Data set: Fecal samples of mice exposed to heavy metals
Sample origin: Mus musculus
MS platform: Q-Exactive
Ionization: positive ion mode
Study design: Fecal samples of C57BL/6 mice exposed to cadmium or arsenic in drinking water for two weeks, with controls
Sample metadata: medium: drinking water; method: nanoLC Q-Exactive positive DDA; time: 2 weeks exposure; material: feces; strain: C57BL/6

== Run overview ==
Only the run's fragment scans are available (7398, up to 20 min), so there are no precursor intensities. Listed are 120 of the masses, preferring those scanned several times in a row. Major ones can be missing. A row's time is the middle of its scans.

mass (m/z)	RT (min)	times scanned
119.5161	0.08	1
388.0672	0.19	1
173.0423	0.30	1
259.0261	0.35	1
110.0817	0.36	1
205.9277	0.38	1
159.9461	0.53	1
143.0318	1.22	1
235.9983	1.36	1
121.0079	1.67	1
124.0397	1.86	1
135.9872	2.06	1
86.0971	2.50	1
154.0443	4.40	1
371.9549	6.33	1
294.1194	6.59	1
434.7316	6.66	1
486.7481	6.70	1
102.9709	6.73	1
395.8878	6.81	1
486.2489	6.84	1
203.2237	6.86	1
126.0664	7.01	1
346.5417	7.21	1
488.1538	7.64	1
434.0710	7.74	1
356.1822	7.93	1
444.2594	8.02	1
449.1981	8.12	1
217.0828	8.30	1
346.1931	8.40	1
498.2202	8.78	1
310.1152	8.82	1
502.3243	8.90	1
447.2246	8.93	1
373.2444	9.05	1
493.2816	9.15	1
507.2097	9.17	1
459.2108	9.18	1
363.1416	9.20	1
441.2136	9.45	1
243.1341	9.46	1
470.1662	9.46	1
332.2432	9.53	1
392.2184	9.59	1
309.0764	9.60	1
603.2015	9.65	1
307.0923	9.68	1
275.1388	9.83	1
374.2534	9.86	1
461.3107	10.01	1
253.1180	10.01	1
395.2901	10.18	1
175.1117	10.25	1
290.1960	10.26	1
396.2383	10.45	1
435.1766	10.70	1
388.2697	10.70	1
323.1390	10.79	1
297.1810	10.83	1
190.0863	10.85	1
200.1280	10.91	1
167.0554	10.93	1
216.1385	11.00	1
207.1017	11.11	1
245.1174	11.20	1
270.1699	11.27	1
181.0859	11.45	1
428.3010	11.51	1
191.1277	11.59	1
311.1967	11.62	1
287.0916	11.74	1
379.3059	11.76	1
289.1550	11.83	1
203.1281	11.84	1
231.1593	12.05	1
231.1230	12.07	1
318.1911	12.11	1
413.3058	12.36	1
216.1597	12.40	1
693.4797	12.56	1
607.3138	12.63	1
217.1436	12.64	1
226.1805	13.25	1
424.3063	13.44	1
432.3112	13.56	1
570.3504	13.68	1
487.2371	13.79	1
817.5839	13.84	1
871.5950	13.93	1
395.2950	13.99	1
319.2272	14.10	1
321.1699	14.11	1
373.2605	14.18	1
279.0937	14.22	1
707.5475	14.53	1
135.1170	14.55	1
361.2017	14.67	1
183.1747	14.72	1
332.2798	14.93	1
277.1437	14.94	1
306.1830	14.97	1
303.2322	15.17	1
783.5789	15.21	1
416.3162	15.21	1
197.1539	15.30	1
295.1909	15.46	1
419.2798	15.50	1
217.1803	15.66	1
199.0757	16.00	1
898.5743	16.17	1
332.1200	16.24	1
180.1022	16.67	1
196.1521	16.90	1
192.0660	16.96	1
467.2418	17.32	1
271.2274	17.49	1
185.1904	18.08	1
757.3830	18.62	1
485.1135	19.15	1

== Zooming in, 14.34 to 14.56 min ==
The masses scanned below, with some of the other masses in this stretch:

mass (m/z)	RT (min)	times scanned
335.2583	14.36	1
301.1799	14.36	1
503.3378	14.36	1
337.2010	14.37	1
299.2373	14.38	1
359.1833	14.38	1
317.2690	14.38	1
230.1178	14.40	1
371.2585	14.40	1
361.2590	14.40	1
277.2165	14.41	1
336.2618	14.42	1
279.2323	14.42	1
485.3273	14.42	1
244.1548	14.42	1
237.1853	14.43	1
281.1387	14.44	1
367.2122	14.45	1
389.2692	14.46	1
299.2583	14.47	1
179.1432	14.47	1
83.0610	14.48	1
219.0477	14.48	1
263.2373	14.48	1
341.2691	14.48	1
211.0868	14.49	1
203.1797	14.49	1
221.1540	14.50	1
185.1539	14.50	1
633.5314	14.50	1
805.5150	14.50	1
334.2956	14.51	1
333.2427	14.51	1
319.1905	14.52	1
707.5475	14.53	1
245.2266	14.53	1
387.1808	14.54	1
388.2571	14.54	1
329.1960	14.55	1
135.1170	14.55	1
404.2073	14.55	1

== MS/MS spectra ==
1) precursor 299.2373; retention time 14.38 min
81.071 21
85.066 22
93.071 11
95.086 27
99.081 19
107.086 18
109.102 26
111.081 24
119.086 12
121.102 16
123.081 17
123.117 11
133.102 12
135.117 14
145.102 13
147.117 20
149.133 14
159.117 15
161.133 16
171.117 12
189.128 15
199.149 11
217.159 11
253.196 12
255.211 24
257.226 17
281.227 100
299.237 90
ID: Ion formula C21H31O+; adduct and structure open. Estimated probability 1.00.

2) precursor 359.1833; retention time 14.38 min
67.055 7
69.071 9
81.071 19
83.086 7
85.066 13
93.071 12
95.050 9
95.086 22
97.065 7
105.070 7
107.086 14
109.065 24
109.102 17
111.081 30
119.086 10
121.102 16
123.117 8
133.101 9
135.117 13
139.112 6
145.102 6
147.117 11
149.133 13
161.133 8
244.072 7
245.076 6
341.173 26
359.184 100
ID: Neutral losses: H2O to 341.173. Fragments with one fitting formula: 111.081 C7H11O+, 109.102 C8H13+, 109.065 C7H9O+, 95.086 C7H11+, 81.071 C6H9+. Formula candidates: C16H27N2O7+ 0.10.

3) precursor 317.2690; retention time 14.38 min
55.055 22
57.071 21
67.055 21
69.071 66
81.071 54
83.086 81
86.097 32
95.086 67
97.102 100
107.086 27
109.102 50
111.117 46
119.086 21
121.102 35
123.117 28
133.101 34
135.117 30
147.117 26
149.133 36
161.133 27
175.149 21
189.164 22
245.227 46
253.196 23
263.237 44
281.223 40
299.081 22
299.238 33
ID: Neutral losses: 3 H2O to 263.237. Fragments with one fitting formula: 97.102 C7H13+, 95.086 C7H11+, 83.086 C6H11+, 81.071 C6H9+, 69.071 C5H9+.

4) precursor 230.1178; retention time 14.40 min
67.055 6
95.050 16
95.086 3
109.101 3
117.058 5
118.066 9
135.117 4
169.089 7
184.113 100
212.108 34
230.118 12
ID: Ion C14H16NO2+, likely [M+H]+ of C14H15NO2; structure open. Estimated probability 1.00. Likely class: Indoles and derivatives.
Candidates for C14H15NO2 [M+H]+, with the chance of each:
  7% CC1(C)CC1(C(=O)O)c1c[nH]c2ccccc12
  4% CC1(C)CC1(C(=O)O)c1cc2ccccc2[nH]1
  89% other

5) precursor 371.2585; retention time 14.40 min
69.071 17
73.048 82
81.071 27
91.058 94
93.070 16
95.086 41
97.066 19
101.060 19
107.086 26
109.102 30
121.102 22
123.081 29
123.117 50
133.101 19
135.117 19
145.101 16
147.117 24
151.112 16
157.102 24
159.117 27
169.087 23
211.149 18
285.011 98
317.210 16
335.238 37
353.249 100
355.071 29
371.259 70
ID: Neutral losses: H2O to 353.249, 2 H2O to 335.238. Ion C24H35O3+, likely [M+H-2H2O]+ of C24H38O5; structure open. Estimated probability 0.74. Likely class: Steroids and steroid derivatives.

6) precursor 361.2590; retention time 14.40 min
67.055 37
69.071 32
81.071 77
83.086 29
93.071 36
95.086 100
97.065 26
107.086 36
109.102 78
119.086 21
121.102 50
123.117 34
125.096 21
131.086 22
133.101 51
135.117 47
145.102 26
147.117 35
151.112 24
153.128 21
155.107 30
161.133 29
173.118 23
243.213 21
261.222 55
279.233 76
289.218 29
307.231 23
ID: Assigned product ions: 279.233 C18H31O2+, 109.102 C8H13+, 95.086 C7H11+, 81.071 C6H9+. Ion C19H37O6+, likely [M+H]+ of C19H36O6; structure open. Estimated probability 0.98.

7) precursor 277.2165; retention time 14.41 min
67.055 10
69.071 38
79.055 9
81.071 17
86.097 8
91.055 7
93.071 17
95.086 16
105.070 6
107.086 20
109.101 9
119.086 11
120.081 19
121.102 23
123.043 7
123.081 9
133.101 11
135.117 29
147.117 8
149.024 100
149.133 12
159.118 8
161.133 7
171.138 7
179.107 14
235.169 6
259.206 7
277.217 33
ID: Fragments with one fitting formula: 135.117 C10H15+, 121.102 C9H13+, 107.086 C8H11+, 93.071 C7H9+, 69.071 C5H9+.

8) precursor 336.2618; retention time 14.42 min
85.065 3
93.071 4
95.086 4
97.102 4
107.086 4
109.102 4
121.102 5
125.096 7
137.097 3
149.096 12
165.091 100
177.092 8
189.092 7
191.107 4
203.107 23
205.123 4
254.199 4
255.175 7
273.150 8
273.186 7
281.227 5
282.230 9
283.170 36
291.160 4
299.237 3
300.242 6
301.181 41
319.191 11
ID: Ion C21H35O3+, likely [M+H]+ of C21H34O3; structure open. What was isolated is the M+1 isotope of that ion. Estimated probability 0.77.

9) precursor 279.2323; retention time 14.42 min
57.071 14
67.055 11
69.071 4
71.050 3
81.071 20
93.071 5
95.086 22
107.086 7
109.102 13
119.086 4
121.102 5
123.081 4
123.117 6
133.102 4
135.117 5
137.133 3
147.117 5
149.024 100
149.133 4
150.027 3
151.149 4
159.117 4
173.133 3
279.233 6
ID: Ion formula C18H31O2+; adduct and structure open. Some main peaks are unassigned, so the spectrum may be mixed.

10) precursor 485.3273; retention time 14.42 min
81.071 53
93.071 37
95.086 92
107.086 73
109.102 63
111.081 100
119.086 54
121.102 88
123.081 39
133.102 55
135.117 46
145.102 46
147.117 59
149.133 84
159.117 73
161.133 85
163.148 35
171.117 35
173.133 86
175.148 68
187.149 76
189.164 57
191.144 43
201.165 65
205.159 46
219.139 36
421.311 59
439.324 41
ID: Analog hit: ilexgeninA | CC1CCC2(C(=O)O)CCC3(C)C(=CCC4C5(C)CCC(O)C(C)(C(=O)O)C5CCC43C)C2C1(C)O | [M+H]+ | delta -18.0106 | -H2O. 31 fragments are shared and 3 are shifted. That gives C30H45O5+. Treat the relationship as a lead only.

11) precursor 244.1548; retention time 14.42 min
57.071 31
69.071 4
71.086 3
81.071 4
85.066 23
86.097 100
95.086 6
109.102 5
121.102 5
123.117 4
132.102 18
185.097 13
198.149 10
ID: Fragments: 86.097 C5H12N+, 85.066 C5H9O+, 57.071 C4H9+. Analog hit: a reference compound | CCCCC(=O)NC(CC(C)C)C(=O)O | [M+H]+ | delta +27.9949 | +CO. (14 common, 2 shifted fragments) Formula C12H21NO4, [M+H]+. Treat the relationship as a lead only.

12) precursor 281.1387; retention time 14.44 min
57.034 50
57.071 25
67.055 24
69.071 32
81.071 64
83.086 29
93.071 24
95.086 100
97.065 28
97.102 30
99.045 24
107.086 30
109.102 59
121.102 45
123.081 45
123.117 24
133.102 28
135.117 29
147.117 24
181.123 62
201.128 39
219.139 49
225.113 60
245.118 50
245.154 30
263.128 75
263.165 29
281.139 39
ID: Ion C15H21O5+, likely [M+H]+ of C15H20O5; structure open. Estimated probability 0.84.

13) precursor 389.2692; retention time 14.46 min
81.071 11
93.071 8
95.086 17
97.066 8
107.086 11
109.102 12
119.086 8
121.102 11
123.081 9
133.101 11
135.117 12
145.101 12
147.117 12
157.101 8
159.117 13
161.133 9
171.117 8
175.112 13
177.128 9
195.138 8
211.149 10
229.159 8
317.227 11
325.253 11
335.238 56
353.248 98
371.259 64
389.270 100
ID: Neutral losses: H2O to 371.259, 2 H2O to 353.248, 3 H2O to 335.238, CH2O2 + H2O to 325.253. Ion C24H37O4+, likely [M+H]+ of C24H36O4; structure open. This scan alone may not settle the call. Estimated probability 0.77.
Candidates for C24H36O4 [M+H]+, with the chance of each:
  7% 3beta-Hydroxy-7-oxochol-5-en-24-oic Acid, CC(CCC(=O)O)C1CCC2C3C(=O)C=C4CC(O)CCC4(C)C3CCC12C
  5% 6beta-Hydroxy-3-oxochol-4-en-24-oic Acid, CC(CCC(=O)O)C1CCC2C3CC(O)C4=CC(=O)CCC4(C)C3CCC12C
  88% other

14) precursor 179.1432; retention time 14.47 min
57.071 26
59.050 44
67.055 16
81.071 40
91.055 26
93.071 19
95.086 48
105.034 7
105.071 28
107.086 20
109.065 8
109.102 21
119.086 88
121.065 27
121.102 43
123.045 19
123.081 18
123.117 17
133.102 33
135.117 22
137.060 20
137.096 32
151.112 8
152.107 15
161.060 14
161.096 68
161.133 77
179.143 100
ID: Ion formula C12H19O+; adduct and structure open. Estimated probability 1.00.

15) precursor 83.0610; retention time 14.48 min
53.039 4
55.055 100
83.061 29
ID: Ion formula C4H7N2+; adduct and structure open. This scan alone may not settle the call.

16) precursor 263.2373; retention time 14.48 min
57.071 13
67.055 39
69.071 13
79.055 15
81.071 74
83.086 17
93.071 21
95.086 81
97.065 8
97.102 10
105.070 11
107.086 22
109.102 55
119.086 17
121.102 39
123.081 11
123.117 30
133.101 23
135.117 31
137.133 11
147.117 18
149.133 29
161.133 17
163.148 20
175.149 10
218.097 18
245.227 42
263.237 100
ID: Ion formula C18H31O+; adduct and structure open. Estimated probability 1.00.

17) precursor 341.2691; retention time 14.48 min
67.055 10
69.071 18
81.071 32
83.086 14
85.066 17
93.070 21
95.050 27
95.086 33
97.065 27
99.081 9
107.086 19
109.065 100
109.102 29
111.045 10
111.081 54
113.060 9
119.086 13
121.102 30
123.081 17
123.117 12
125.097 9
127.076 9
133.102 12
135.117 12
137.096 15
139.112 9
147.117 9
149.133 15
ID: Level 3: related to the [M+H]+ ion of methyl (2E,4E,8E)-7,13-dihydroxy-4,8,12-trimethyltetradeca-2,4,8-trienoate, COC(=O)C=CC(C)=CCC(O)C(C)=CCCC(C)C(C)O, with +C2H6 (+30.0470 Da). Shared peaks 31, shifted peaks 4. Formula C20H36O4, [M+H]+. The scaffold is a hypothesis.

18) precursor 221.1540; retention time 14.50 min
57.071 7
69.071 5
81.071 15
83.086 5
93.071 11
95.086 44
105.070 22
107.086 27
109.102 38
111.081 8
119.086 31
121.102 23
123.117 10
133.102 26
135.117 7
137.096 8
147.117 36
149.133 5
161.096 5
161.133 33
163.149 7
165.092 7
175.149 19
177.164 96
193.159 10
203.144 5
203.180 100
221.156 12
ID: Neutral losses: CO2 to 177.164, CH2O2 to 175.149, C2H4O2 to 161.133. Peaks explained: 177.164 C13H21+, 147.117 C11H15+, 109.102 C8H13+, 95.086 C7H11+. Ion formula C14H21O2+; adduct and structure open. Estimated probability 1.00.

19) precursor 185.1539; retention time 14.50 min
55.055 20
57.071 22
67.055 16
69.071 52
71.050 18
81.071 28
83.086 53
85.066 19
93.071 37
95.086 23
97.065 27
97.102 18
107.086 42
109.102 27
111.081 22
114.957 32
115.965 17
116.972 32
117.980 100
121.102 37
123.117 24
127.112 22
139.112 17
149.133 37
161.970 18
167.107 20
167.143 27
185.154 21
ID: Neutral losses: H2O to 167.143, 2 H2O to 149.133, C2H6O to 139.112. Ion C11H21O2+, likely [M+H]+ of C11H20O2; structure open. Estimated probability 0.95.

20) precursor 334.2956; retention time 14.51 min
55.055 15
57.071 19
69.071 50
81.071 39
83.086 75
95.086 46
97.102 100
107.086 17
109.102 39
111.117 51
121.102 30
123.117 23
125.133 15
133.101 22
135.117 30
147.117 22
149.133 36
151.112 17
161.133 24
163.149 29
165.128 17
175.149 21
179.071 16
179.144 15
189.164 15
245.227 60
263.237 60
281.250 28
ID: Likely 9,10-Dihydroxystearic acid, CCCCCCCCC(O)C(O)CCCCCCCC(=O)O or a close isomer (C18H36O4, [M+NH4]+). Estimated probability 0.89.
Candidates for C18H36O4 [M+NH4]+, with the chance of each:
  48% 9,10-Dihydroxystearic acid, CCCCCCCCC(O)C(O)CCCCCCCC(=O)O
  5% 9,18-dihydroxyoctadecanoic acid, O=C(O)CCCCCCCC(O)CCCCCCCCCO
  4% 10,11-dihydroxy stearic acid, CCCCCCCC(O)C(O)CCCCCCCCC(=O)O
  4% 10,18-dihydroxyoctadecanoic acid, O=C(O)CCCCCCCCC(O)CCCCCCCCO
  3% 8,10-dihydroxyoctadecanoic acid, CCCCCCCCC(O)CC(O)CCCCCCC(=O)O
  36% other

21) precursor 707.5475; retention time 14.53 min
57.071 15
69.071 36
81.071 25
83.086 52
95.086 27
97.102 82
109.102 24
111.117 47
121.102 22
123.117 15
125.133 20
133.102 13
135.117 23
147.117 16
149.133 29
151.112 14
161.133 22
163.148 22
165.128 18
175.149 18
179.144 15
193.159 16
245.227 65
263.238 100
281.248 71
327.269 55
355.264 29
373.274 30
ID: Fragments with one fitting formula: 149.133 C11H17+, 111.117 C8H15+, 97.102 C7H13+, 83.086 C6H11+, 69.071 C5H9+. Formula candidates: C42H75O8+ 0.84. The first would be C42H74O8 as [M+H]+.

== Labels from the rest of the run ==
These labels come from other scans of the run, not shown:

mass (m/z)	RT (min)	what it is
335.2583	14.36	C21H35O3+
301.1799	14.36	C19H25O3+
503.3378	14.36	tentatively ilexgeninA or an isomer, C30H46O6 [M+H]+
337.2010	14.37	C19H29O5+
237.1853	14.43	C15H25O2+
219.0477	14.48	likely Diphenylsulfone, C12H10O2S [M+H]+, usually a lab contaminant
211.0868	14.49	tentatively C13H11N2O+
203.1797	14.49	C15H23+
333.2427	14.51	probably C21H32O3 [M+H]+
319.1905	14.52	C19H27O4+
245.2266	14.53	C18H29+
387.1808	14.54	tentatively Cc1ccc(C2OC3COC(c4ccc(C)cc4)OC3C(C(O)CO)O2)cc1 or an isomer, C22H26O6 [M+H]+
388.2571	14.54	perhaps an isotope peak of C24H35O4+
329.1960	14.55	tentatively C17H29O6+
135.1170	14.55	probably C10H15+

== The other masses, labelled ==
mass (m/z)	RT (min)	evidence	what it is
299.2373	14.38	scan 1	C21H31O+
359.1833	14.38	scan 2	not assigned
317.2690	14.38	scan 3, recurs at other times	not assigned (perhaps background, or a peak's tail)
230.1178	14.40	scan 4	probably C14H15NO2 [M+H]+
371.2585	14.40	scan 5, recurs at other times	probably C24H38O5 [M+H-2H2O]+ (perhaps background, or a peak's tail)
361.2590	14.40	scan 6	probably C19H36O6 [M+H]+
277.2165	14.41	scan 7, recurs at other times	not assigned (perhaps background, or a peak's tail)
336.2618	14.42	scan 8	perhaps an isotope peak of C21H35O3+
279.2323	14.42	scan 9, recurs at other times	probably C18H31O2+ (the spectrum may be mixed) (perhaps background, or a peak's tail)
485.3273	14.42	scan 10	C30H45O5+
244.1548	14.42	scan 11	probably C12H21NO4 [M+H]+
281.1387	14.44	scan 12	probably C15H20O5 [M+H]+
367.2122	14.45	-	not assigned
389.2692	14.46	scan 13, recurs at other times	probably C24H36O4 [M+H]+ (perhaps background, or a peak's tail)
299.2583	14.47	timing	probably [M+H-H2O]+ of the molecule that gives 334.2956 (likely 9,10-Dihydroxystearic acid or an isomer)
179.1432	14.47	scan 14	C12H19O+
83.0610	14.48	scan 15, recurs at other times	probably C4H7N2+ (perhaps background, or a peak's tail)
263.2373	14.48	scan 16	C18H31O+
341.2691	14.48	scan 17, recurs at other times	probably C20H36O4 [M+H]+ (perhaps background, or a peak's tail)
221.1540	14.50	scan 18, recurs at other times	C14H21O2+ (perhaps background, or a peak's tail)
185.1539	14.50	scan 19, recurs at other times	probably C11H20O2 [M+H]+ (perhaps background, or a peak's tail)
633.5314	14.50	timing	probably [2M+H]+ of the molecule that gives 334.2956 (likely 9,10-Dihydroxystearic acid or an isomer)
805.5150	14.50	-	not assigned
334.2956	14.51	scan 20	likely 9,10-Dihydroxystearic acid or an isomer, C18H36O4 [M+NH4]+
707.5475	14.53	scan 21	not assigned
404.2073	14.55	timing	probably [M+NH4]+ of the molecule that gives 387.1808 (C22H26O6)

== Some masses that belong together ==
- At 14.51 min, 3 masses probably come from one molecule, likely 9,10-Dihydroxystearic acid or an isomer (C18H36O4): 334.2956 [M+NH4]+, 299.2583 [M+H-H2O]+ and 633.5314 [2M+H]+.
- At 14.54 min, 2 masses probably come from one molecule, tentatively Cc1ccc(C2OC3COC(c4ccc(C)cc4)OC3C(C(O)CO)O2)cc1 or an isomer (C22H26O6): 387.1808 [M+H]+ and 404.2073 [M+NH4]+.